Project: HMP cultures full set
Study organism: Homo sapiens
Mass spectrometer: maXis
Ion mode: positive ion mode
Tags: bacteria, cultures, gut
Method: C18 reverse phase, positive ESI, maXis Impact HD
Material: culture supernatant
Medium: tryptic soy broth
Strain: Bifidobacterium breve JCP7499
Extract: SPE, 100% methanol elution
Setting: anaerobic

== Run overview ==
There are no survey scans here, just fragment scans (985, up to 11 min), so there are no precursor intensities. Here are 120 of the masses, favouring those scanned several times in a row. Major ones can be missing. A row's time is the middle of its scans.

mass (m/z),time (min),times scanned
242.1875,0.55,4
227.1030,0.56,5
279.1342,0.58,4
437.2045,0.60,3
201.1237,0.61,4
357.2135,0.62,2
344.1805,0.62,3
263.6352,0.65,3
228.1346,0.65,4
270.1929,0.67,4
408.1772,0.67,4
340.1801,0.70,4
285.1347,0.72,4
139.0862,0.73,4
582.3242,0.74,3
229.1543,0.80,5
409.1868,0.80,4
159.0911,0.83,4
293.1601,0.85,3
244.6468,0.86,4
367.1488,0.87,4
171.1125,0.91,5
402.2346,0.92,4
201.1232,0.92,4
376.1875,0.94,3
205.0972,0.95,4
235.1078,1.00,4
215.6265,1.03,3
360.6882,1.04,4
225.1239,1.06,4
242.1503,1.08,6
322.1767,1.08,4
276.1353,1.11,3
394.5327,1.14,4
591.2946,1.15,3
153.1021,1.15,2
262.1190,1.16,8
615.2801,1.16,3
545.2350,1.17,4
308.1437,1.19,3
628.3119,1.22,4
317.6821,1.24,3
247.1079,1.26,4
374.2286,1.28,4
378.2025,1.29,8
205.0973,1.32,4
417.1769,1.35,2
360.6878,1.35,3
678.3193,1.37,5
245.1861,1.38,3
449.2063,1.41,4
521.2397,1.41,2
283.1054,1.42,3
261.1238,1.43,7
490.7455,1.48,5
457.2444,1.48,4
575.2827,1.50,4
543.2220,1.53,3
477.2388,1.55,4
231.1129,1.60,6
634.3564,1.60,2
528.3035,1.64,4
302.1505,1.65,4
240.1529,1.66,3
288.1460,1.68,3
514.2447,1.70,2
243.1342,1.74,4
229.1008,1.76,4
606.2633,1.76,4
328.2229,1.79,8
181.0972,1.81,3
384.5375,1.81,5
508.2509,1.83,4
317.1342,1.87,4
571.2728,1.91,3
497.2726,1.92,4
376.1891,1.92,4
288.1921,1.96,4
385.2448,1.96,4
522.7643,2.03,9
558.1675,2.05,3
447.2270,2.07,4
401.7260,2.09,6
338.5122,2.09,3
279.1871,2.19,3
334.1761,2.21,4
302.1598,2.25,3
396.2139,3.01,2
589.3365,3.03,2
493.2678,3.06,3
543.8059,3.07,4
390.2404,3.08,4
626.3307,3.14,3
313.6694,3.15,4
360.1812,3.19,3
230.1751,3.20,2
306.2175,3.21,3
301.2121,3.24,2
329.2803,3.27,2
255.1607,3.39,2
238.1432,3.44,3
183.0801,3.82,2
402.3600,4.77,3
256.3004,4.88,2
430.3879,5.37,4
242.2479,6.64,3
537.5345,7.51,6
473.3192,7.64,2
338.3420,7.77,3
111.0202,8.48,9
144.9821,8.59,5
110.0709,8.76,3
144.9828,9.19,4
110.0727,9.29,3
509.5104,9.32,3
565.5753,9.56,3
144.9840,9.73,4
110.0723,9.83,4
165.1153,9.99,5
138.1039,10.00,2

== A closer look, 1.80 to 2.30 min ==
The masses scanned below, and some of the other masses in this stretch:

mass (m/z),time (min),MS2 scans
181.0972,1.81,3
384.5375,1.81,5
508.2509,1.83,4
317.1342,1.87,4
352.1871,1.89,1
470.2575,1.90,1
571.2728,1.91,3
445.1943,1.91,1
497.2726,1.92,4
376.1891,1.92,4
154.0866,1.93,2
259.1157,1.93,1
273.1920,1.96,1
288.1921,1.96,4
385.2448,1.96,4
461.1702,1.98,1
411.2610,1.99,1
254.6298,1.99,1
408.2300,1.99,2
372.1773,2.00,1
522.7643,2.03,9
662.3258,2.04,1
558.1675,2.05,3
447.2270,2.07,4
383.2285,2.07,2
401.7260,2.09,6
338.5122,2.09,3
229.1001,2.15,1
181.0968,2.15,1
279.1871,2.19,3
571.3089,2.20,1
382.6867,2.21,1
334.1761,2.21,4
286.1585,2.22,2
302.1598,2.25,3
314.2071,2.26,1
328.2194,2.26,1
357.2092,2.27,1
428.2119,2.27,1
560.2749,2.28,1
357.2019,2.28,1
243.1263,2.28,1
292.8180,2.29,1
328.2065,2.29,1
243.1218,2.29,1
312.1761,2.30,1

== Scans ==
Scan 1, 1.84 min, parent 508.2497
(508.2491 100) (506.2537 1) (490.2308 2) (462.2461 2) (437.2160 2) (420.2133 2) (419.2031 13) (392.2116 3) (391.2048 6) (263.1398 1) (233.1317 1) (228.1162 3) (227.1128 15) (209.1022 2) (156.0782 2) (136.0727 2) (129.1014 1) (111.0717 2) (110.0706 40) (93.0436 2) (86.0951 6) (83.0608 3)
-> Likely formula C22H33N7O7 ([M+H]+, ion C22H34N7O7+). Class: Polypeptides.
Peak formulas, by exact mass:
- m/z 83.0608 C4H7N2+
- m/z 86.0951 C5H12N+
- m/z 93.0436 C5H5N2+
- m/z 110.0706 C5H8N3+
- m/z 392.2116 C15H30N5O7+
- m/z 419.2031 C19H27N6O5+ (loss of C3H7NO2)
- m/z 462.2461 C21H32N7O5+ (loss of CH2O2)
- m/z 508.2491 C22H34N7O7+ precursor
Ranked candidates for C22H33N7O7 [M+H]+:
- 0.21 CCC(C)C(NC(=O)CNC(=O)C1CCC(=O)N1)C(=O)NC(Cc1cnc[nH]1)C(=O)NC(C)C(=O)O (in silico)
- 0.79 something else

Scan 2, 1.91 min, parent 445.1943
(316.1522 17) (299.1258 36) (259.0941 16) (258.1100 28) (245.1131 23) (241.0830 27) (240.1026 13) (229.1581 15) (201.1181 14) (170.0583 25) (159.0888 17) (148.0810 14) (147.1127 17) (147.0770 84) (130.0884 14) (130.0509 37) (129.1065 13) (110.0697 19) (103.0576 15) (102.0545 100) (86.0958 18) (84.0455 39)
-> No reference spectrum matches. Formula: undetermined. Mass differences fit C5H7NO3 to 316.1522. Small ions: 102.0545 C4H8NO2+, 86.0958 C5H12N+.

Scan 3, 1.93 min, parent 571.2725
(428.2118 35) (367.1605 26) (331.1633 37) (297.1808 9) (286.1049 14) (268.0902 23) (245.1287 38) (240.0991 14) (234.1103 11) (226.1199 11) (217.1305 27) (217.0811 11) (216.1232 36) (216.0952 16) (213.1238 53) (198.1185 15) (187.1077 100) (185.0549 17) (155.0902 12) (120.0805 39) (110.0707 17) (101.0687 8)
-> Tentative composition C24H39N6O10+.
Peak formulas, by exact mass:
- m/z 110.0707 C5H8N3+
- m/z 120.0805 C8H10N+
- m/z 185.0549 C7H9N2O4+
- m/z 187.1077 C8H15N2O3+
- m/z 213.1238 C10H17N2O3+
- m/z 216.0952 C6H12N6O3+•
- m/z 245.1287 C14H17N2O2+
- m/z 331.1633 C18H23N2O4+
- m/z 428.2118 C18H30N5O7+

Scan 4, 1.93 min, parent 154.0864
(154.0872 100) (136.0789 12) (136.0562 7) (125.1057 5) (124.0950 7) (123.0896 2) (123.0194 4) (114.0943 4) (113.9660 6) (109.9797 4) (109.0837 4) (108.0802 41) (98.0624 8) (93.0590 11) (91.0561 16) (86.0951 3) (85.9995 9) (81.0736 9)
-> Likely formula C8H11NO2 ([M+H]+, ion C8H12NO2+).

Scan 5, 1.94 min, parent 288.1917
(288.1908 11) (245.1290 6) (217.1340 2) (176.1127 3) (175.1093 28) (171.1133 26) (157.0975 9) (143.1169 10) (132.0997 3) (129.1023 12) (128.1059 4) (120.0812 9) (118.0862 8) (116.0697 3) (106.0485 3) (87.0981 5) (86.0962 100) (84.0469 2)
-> Likely formula C13H25N3O4 ([M+H]+, ion C13H26N3O4+).
Peak formulas, by exact mass:
- m/z 86.0962 C5H12N+
- m/z 118.0862 C5H12NO2+
- m/z 120.0812 C8H10N+
- m/z 128.1059 C7H14NO+
- m/z 129.1023 C6H13N2O+
- m/z 143.1169 C7H15N2O+
- m/z 157.0975 C7H13N2O2+
- m/z 171.1133 C8H15N2O2+
- m/z 175.1093 C10H13N3+•
- m/z 288.1908 C13H26N3O4+ precursor
Ranked candidates for C13H25N3O4 [M+H]+:
- 0.28 Leu-Gly-Val, CC(C)CC(N)C(=O)NCC(=O)NC(C(=O)O)C(C)C
- 0.17 Ile-Gly-Val, CCC(C)C(N)C(=O)NCC(=O)NC(C(=O)O)C(C)C
- 0.55 something else

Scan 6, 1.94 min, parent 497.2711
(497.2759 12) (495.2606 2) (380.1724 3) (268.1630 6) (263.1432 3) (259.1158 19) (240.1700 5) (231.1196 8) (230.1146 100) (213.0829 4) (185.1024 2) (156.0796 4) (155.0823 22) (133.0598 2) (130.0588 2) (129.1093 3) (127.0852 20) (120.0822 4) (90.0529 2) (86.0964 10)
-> [M+H]+ of C22H36N6O7; a weak lead is CCC(C)C(NC(=O)C1CCCN1C(=O)CN)C(=O)N1CCCC1C(=O)NC(CC(N)=O)C(=O)O or something close to it. Class: Polypeptides.
Peak formulas, by exact mass:
- m/z 86.0964 C5H12N+
- m/z 155.0823 C7H11N2O2+
- m/z 156.0796 C11H10N+
- m/z 213.0829 C4H13N4O6+
- m/z 240.1700 C12H22N3O2+
- m/z 497.2759 C22H37N6O7+ precursor

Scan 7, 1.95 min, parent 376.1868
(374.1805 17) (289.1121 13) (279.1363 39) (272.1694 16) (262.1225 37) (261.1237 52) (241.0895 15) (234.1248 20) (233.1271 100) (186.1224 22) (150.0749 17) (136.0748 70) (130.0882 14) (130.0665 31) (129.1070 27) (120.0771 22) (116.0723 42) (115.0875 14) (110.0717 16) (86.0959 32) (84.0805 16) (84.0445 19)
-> Tentative composition C19H26N3O5+.
Peak formulas, by exact mass:
- m/z 84.0445 C4H6NO+
- m/z 84.0805 C5H10N+
- m/z 86.0959 C5H12N+
- m/z 110.0717 C5H8N3+
- m/z 115.0875 C5H11N2O+
- m/z 120.0771 C3H10N3O2+
- m/z 136.0748 C8H10NO+
- m/z 150.0749 C5H12NO4+
- m/z 186.1224 C8H16N3O2+
- m/z 233.1271 C13H17N2O2+
- m/z 241.0895 C18H11N+•
- m/z 261.1237 C14H17N2O3+
- m/z 262.1225 C18H16NO+
- m/z 279.1363 C17H17N3O+•
Ranked candidates for C19H25N3O5 [M+H]+:
- 0.19 Pro-Tyr-Pro, O=C(NC(Cc1ccc(O)cc1)C(=O)N1CCCC1C(=O)O)C1CCCN1
- 0.03 O=C(NC(Cc1ccccc1O)C(=O)N1CCCC1C(=O)O)C1CCCN1 (in silico)
- 0.03 O=C(NC(Cc1cccc(O)c1)C(=O)N1CCCC1C(=O)O)C1CCCN1 (in silico)
- 0.75 something else

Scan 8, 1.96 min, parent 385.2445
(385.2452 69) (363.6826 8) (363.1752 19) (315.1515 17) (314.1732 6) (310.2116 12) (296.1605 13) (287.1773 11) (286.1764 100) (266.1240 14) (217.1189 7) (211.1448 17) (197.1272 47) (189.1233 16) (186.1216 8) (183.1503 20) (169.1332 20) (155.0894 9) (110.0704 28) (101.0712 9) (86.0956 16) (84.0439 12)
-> Likely formula C18H32N4O5 ([M+H]+, ion C18H33N4O5+). Class: Polypeptides.
Peak formulas, by exact mass:
- m/z 84.0439 C4H6NO+
- m/z 86.0956 C5H12N+
- m/z 101.0712 C4H9N2O+
- m/z 110.0704 C5H8N3+
- m/z 169.1332 C9H17N2O+
- m/z 189.1233 C8H17N2O3+
- m/z 197.1272 C10H17N2O2+
- m/z 211.1448 C11H19N2O2+
- m/z 217.1189 C9H17N2O4+
- m/z 266.1240 C13H18N2O4+•
- m/z 286.1764 C13H24N3O4+ (loss of C5H9NO)
- m/z 296.1605 C14H22N3O4+ (loss of C4H11NO)
- m/z 310.2116 C16H28N3O3+ (loss of C2H5NO2)
- m/z 385.2452 C18H33N4O5+ precursor

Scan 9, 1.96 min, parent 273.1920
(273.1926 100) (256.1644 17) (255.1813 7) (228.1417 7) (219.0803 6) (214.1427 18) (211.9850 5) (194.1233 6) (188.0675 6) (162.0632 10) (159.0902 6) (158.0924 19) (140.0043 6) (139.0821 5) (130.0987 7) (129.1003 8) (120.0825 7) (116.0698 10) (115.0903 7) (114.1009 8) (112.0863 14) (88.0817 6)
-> Likely formula C12H24N4O3 ([M+H]+, ion C12H25N4O3+).

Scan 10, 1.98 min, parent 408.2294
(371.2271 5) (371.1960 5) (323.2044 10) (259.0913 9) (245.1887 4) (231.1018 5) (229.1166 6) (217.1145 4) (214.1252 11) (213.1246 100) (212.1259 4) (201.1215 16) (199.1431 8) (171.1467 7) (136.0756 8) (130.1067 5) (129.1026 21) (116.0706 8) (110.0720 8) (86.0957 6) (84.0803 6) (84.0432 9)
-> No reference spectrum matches. Formula: undetermined. Small ions: 129.1026 C6H13N2O+, 116.0706 C5H10NO2+, 86.0957 C5H12N+, 84.0803 C5H10N+.

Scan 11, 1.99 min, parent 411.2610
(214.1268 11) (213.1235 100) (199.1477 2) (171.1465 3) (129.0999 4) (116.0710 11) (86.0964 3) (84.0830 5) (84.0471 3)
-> [M+H]+ of C20H34N4O5; probably CC(C)C(N)C(=O)NC(C(=O)N1CCCC1C(=O)N1CCCC1C(=O)O)C(C)C or a near isomer. Class: Polypeptides.
Peak formulas, by exact mass:
- m/z 116.0710 C5H10NO2+
- m/z 213.1235 C10H17N2O3+

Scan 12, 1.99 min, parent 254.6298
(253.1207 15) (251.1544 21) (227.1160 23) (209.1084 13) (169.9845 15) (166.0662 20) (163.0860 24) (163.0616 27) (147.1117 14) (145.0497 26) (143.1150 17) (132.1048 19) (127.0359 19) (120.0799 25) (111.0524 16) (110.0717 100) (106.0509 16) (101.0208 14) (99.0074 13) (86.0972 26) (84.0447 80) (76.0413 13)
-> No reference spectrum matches. Formula: undetermined.

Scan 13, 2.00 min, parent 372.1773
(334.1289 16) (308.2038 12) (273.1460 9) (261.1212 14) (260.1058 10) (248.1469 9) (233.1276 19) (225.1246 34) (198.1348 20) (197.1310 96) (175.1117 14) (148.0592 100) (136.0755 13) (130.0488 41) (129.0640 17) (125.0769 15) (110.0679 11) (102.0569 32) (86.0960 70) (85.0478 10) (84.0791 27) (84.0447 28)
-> Likely formula C16H25N3O7 ([M+H]+, ion C16H26N3O7+). A better scan would help confirm this.
Peak formulas, by exact mass:
- m/z 84.0447 C4H6NO+
- m/z 86.0960 C5H12N+
- m/z 130.0488 C5H8NO3+
- m/z 136.0755 C8H10NO+
- m/z 148.0592 C5H10NO4+
- m/z 175.1117 C12H15O+
- m/z 197.1310 C15H17+
- m/z 225.1246 C14H15N3+•
- m/z 233.1276 C13H17N2O2+
- m/z 248.1469 C11H22NO5+
- m/z 261.1212 C14H17N2O3+

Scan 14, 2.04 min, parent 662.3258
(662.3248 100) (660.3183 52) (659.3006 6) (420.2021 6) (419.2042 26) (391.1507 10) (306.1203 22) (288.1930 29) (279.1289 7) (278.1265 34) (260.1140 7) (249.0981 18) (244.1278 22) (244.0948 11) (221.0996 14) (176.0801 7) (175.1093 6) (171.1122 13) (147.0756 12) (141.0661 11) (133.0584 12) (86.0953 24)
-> Tentative composition C29H44N9O9+.
Peak formulas, by exact mass:
- m/z 86.0953 C5H12N+
- m/z 141.0661 C6H9N2O2+
- m/z 147.0756 C5H11N2O3+
- m/z 171.1122 C8H15N2O2+
- m/z 175.1093 C10H13N3+•
- m/z 244.1278 C10H18N3O4+

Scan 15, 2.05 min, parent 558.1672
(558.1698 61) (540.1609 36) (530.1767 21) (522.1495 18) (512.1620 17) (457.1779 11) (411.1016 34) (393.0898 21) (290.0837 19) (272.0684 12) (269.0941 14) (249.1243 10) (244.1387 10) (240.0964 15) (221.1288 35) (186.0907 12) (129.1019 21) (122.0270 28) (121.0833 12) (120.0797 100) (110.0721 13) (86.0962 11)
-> Likely formula C22H31N5O8S2 ([M+H]+, ion C22H32N5O8S2+).
Peak formulas, by exact mass:
- m/z 86.0962 C5H12N+
- m/z 120.0797 C8H10N+
- m/z 122.0270 C3H8NO2S+
- m/z 129.1019 C6H13N2O+
- m/z 186.0907 C12H12NO+
- m/z 221.1288 C12H17N2O2+
- m/z 240.0964 C10H14N3O4+
- m/z 244.1387 C9H18N5O3+
- m/z 512.1620 C21H30N5O6S2+ (loss of CH2O2)
- m/z 522.1495 C22H28N5O6S2+ (loss of 2 H2O)
- m/z 558.1698 C22H32N5O8S2+ precursor

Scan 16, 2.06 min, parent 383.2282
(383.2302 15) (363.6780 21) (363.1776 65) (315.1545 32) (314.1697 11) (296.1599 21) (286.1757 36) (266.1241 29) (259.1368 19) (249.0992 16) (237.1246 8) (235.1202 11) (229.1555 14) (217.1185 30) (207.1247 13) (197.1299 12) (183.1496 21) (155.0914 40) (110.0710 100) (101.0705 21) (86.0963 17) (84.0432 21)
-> Likely formula C18H30N4O5 ([M+H]+, ion C18H31N4O5+). Class: Polypeptides. A better scan would help confirm this.
Peak formulas, by exact mass:
- m/z 84.0432 C4H6NO+
- m/z 86.0963 C5H12N+
- m/z 101.0705 C4H9N2O+
- m/z 110.0710 C5H8N3+
- m/z 155.0914 C6H11N4O+
- m/z 183.1496 C10H19N2O+
- m/z 217.1185 C9H17N2O4+
- m/z 229.1555 C11H21N2O3+
- m/z 235.1202 C13H17NO3+•
- m/z 249.0992 C13H15NO4+•
- m/z 266.1241 C13H18N2O4+•
- m/z 286.1757 C13H24N3O4+ (loss of C5H7NO)
- m/z 296.1599 C14H22N3O4+ (loss of C4H9NO)
- m/z 314.1697 C14H24N3O5+ (loss of C4H7N)
- m/z 315.1545 C17H21N3O3+•
- m/z 383.2302 C18H31N4O5+ precursor
Ranked candidates for C18H30N4O5 [M+H]+:
- 0.07 CC(C)CC(NC(=O)C1CCCN1C(=O)CNC(=O)C1CCCN1)C(=O)O (in silico)
- 0.07 CCC(C)C(NC(=O)C1CCCN1C(=O)CNC(=O)C1CCCN1)C(=O)O (in silico)
- 0.86 something else

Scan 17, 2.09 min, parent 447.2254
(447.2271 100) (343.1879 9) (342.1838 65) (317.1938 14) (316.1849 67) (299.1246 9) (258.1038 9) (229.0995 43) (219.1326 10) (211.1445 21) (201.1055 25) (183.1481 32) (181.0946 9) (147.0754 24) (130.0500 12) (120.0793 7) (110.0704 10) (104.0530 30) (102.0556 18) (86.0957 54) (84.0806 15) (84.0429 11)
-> Likely formula C19H34N4O6S ([M+H]+, ion C19H35N4O6S+).
Peak formulas, by exact mass:
- m/z 84.0806 C5H10N+
- m/z 86.0957 C5H12N+
- m/z 102.0556 C4H8NO2+
- m/z 104.0530 C4H10NS+
- m/z 110.0704 C5H8N3+
- m/z 120.0793 C8H10N+
- m/z 130.0500 C5H8NO3+
- m/z 147.0754 C5H11N2O3+
- m/z 183.1481 C10H19N2O+
- m/z 201.1055 C9H17N2OS+
- m/z 211.1445 C11H19N2O2+
- m/z 219.1326 C9H19N2O4+
- m/z 258.1038 C11H18N2O3S+•
- m/z 317.1938 C16H29O6+
- m/z 342.1838 C16H28N3O3S+
- m/z 447.2271 C19H35N4O6S+ precursor
Ranked candidates for C19H34N4O6S [M+H]+:
- 0.08 CSCCC(N)C(=O)N1CCCC1C(=O)NC(CC(C)C)C(=O)NC(CO)C(=O)O (in silico)
- 0.07 CCC(C)C(NC(=O)C1CCCN1C(=O)C(N)CCSC)C(=O)NC(CO)C(=O)O (in silico)
- 0.85 something else

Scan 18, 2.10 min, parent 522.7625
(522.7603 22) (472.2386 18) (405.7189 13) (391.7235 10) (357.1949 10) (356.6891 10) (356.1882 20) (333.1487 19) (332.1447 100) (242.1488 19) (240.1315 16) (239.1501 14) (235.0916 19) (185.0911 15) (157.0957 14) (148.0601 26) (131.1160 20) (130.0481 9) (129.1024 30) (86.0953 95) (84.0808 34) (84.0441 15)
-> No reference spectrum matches. Formula: undetermined. Small ions: 86.0953 C5H12N+, 84.0808 C5H10N+, 84.0441 C4H6NO+.

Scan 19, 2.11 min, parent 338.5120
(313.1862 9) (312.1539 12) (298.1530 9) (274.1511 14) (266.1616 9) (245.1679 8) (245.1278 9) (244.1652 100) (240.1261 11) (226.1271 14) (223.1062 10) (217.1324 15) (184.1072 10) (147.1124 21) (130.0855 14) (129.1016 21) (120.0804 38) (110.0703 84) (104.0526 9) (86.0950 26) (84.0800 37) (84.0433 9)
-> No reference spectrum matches. Formula: undetermined. Small ions: 120.0804 C8H10N+, 86.0950 C5H12N+, 84.0800 C5H10N+.

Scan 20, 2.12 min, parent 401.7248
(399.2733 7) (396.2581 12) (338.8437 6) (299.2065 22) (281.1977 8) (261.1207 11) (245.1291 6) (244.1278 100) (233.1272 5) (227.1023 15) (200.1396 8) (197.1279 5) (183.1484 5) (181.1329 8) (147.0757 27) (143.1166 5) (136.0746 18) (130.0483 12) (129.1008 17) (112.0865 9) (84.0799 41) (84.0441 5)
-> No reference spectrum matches. Formula: undetermined. Small ions: 147.0757 C5H11N2O3+, 84.0799 C5H10N+, 84.0441 C4H6NO+.

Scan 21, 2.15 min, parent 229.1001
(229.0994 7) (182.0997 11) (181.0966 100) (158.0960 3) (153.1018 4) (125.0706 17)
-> [M+H]+ of C10H16N2O2S; a weak lead is cyclo(methionylpropyl), CSCCC1NC(=O)C2CCCN2C1=O or something close to it.
Peak formulas, by exact mass:
- m/z 125.0706 C6H9N2O+
- m/z 181.0966 C9H13N2O2+ (loss of CH4S)
- m/z 229.0994 C10H17N2O2S+ precursor

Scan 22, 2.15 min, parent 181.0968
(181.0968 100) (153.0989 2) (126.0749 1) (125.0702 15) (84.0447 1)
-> Composition C9H13N2O2+; not identified further. Possibly formed in the source.
Peak formulas, by exact mass:
- m/z 84.0447 C4H6NO+ (loss of C5H7NO)
- m/z 125.0702 C6H9N2O+ (loss of C3H4O)
- m/z 181.0968 C9H13N2O2+ precursor

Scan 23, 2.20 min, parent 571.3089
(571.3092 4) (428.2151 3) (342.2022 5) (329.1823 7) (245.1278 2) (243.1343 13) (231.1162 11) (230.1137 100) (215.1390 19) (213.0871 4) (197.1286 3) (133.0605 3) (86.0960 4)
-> Likely formula C25H42N6O9 ([M+H]+, ion C25H43N6O9+).
Peak formulas, by exact mass:
- m/z 86.0960 C5H12N+
- m/z 215.1390 C10H19N2O3+
- m/z 230.1137 C9H16N3O4+
- m/z 329.1823 C14H25N4O5+
- m/z 342.2022 C16H28N3O5+
- m/z 571.3092 C25H43N6O9+ precursor
Ranked candidates for C25H42N6O9 [M+H]+:
- 0.49 CCC(C)C(NC(=O)C(N)CCC(=O)O)C(=O)NC(C(=O)N1CCCC1C(=O)NC(CC(N)=O)C(=O)O)C(C)C
- 0.51 something else

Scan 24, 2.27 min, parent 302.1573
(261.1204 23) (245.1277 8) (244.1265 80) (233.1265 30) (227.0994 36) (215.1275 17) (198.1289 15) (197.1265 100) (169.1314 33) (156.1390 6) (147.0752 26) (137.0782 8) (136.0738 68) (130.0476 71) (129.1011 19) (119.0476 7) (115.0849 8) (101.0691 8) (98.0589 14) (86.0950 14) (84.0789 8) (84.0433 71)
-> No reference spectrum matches. Formula: undetermined. Small ions: 156.1390 C9H18NO+, 86.0950 C5H12N+.

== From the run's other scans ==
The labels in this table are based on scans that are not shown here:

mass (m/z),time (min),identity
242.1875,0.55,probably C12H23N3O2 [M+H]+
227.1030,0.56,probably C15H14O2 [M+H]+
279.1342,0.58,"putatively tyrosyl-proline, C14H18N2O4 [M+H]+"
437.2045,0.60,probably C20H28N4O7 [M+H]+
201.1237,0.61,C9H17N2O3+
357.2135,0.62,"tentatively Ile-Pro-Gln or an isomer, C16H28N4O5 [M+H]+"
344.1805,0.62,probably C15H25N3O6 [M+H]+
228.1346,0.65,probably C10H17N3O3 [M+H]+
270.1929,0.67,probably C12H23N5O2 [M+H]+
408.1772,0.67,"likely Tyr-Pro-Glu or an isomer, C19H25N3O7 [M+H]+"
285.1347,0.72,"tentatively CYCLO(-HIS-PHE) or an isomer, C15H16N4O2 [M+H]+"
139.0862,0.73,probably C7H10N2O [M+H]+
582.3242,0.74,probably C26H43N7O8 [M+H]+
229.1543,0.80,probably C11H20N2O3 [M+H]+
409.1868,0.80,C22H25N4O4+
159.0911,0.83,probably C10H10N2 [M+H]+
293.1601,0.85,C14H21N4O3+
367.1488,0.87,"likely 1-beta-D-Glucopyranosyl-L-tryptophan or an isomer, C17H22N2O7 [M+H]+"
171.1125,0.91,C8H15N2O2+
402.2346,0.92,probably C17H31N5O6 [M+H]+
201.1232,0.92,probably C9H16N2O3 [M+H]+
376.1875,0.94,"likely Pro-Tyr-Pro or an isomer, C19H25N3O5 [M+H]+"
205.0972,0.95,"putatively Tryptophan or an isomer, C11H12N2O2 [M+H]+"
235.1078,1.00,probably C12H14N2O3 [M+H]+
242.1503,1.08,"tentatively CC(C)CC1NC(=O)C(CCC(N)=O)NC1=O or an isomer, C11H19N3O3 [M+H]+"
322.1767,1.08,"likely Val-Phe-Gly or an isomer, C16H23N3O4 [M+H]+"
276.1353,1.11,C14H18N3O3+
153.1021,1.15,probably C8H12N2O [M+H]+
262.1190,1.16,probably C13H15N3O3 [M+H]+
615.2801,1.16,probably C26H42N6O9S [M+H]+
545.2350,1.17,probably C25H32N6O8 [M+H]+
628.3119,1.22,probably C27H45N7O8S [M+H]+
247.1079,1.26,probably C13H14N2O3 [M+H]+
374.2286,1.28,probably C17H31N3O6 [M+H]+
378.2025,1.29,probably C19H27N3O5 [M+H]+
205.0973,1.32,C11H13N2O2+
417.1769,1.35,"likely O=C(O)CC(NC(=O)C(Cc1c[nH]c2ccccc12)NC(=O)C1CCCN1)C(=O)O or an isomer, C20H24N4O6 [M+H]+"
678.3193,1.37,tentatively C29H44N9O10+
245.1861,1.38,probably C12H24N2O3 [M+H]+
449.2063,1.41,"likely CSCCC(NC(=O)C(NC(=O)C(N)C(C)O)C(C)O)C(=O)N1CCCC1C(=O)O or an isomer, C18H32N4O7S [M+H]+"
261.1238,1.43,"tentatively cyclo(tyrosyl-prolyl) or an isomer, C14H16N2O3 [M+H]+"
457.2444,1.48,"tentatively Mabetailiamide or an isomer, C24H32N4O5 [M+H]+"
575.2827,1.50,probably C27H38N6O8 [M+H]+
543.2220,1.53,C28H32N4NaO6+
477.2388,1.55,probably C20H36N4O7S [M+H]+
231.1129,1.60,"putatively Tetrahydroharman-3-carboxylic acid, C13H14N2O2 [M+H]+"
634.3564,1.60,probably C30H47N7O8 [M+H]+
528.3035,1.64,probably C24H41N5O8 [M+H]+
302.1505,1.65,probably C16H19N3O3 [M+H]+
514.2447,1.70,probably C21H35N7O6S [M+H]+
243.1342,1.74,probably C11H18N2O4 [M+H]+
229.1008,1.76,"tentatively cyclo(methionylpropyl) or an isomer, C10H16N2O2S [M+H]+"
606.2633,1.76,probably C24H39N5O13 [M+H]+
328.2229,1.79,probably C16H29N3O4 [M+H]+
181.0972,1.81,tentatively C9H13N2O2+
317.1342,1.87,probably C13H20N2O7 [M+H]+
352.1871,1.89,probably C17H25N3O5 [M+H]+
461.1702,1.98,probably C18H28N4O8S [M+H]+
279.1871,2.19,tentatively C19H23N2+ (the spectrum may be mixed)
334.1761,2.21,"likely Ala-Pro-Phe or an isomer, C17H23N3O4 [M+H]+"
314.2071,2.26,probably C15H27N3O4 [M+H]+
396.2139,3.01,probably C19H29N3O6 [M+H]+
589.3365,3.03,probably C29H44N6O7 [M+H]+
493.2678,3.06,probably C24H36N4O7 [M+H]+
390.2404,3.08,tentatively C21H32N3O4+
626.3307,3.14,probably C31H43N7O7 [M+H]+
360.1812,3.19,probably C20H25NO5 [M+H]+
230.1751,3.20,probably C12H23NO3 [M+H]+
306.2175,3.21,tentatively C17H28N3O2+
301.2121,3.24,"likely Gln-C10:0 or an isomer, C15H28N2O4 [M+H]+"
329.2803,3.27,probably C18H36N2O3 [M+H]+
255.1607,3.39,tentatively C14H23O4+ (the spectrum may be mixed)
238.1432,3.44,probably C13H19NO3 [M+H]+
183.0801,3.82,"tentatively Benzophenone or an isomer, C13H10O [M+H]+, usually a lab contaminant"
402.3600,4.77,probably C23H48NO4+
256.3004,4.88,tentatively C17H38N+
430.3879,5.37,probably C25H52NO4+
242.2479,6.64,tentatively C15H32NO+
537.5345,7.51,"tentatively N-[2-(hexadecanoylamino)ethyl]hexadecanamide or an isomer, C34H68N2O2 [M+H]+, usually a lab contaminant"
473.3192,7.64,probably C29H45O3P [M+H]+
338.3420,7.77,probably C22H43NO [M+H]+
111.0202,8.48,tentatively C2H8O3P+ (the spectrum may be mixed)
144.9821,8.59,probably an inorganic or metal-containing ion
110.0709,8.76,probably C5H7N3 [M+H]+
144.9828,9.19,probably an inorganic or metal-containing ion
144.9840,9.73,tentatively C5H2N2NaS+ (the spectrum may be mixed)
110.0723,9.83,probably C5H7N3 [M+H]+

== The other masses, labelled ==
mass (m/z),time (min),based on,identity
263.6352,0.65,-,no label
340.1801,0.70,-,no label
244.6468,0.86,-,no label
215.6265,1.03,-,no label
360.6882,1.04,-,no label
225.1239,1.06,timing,probably [M+H-NH3]+ of the molecule that gives 242.1503 (tentatively CC(C)CC1NC(=O)C(CCC(N)=O)NC1=O or an isomer)
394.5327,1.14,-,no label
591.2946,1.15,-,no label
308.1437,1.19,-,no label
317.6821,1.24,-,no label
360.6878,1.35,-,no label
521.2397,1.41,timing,probably [2M+H]+ of the molecule that gives 261.1238 (tentatively cyclo(tyrosyl-prolyl) or an isomer)
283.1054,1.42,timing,probably [M+Na]+ of the molecule that gives 261.1238 (tentatively cyclo(tyrosyl-prolyl) or an isomer)
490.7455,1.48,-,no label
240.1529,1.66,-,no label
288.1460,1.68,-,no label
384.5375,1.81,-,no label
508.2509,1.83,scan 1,probably C22H33N7O7 [M+H]+
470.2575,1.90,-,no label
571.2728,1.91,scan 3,tentatively C24H39N6O10+
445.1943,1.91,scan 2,no label
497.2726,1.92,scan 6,"tentatively CCC(C)C(NC(=O)C1CCCN1C(=O)CN)C(=O)N1CCCC1C(=O)NC(CC(N)=O)C(=O)O or an isomer, C22H36N6O7 [M+H]+"
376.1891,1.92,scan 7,tentatively C19H26N3O5+
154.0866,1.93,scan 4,probably C8H11NO2 [M+H]+
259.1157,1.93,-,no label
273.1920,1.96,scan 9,probably C12H24N4O3 [M+H]+
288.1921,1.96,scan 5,probably C13H25N3O4 [M+H]+
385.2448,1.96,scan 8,probably C18H32N4O5 [M+H]+
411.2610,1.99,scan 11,"likely CC(C)C(N)C(=O)NC(C(=O)N1CCCC1C(=O)N1CCCC1C(=O)O)C(C)C or an isomer, C20H34N4O5 [M+H]+"
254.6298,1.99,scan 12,no label
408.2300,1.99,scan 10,no label
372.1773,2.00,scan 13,probably C16H25N3O7 [M+H]+
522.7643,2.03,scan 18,no label
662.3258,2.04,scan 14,tentatively C29H44N9O9+
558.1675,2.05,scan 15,probably C22H31N5O8S2 [M+H]+
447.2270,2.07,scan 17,probably C19H34N4O6S [M+H]+
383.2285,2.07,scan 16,probably C18H30N4O5 [M+H]+
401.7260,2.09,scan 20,no label
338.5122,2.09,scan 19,no label
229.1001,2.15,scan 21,"tentatively cyclo(methionylpropyl) or an isomer, C10H16N2O2S [M+H]+"
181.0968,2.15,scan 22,C9H13N2O2+
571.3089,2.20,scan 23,probably C25H42N6O9 [M+H]+
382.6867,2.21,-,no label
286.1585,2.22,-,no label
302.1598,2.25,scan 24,no label
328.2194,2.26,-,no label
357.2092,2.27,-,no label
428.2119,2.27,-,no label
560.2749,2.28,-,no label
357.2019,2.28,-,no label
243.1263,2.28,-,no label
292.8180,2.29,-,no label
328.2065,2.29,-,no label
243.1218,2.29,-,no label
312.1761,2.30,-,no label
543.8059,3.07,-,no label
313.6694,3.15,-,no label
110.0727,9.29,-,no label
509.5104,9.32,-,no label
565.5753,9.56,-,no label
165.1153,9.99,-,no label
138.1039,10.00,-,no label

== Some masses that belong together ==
- At 1.08 min, 2 masses probably come from one molecule, tentatively CC(C)CC1NC(=O)C(CCC(N)=O)NC1=O or an isomer (C11H19N3O3): 242.1503 [M+H]+ and 225.1239 [M+H-NH3]+.
- At 1.43 min, 3 masses probably come from one molecule, tentatively cyclo(tyrosyl-prolyl) or an isomer (C14H16N2O3): 261.1238 [M+H]+, 283.1054 [M+Na]+ and 521.2397 [2M+H]+.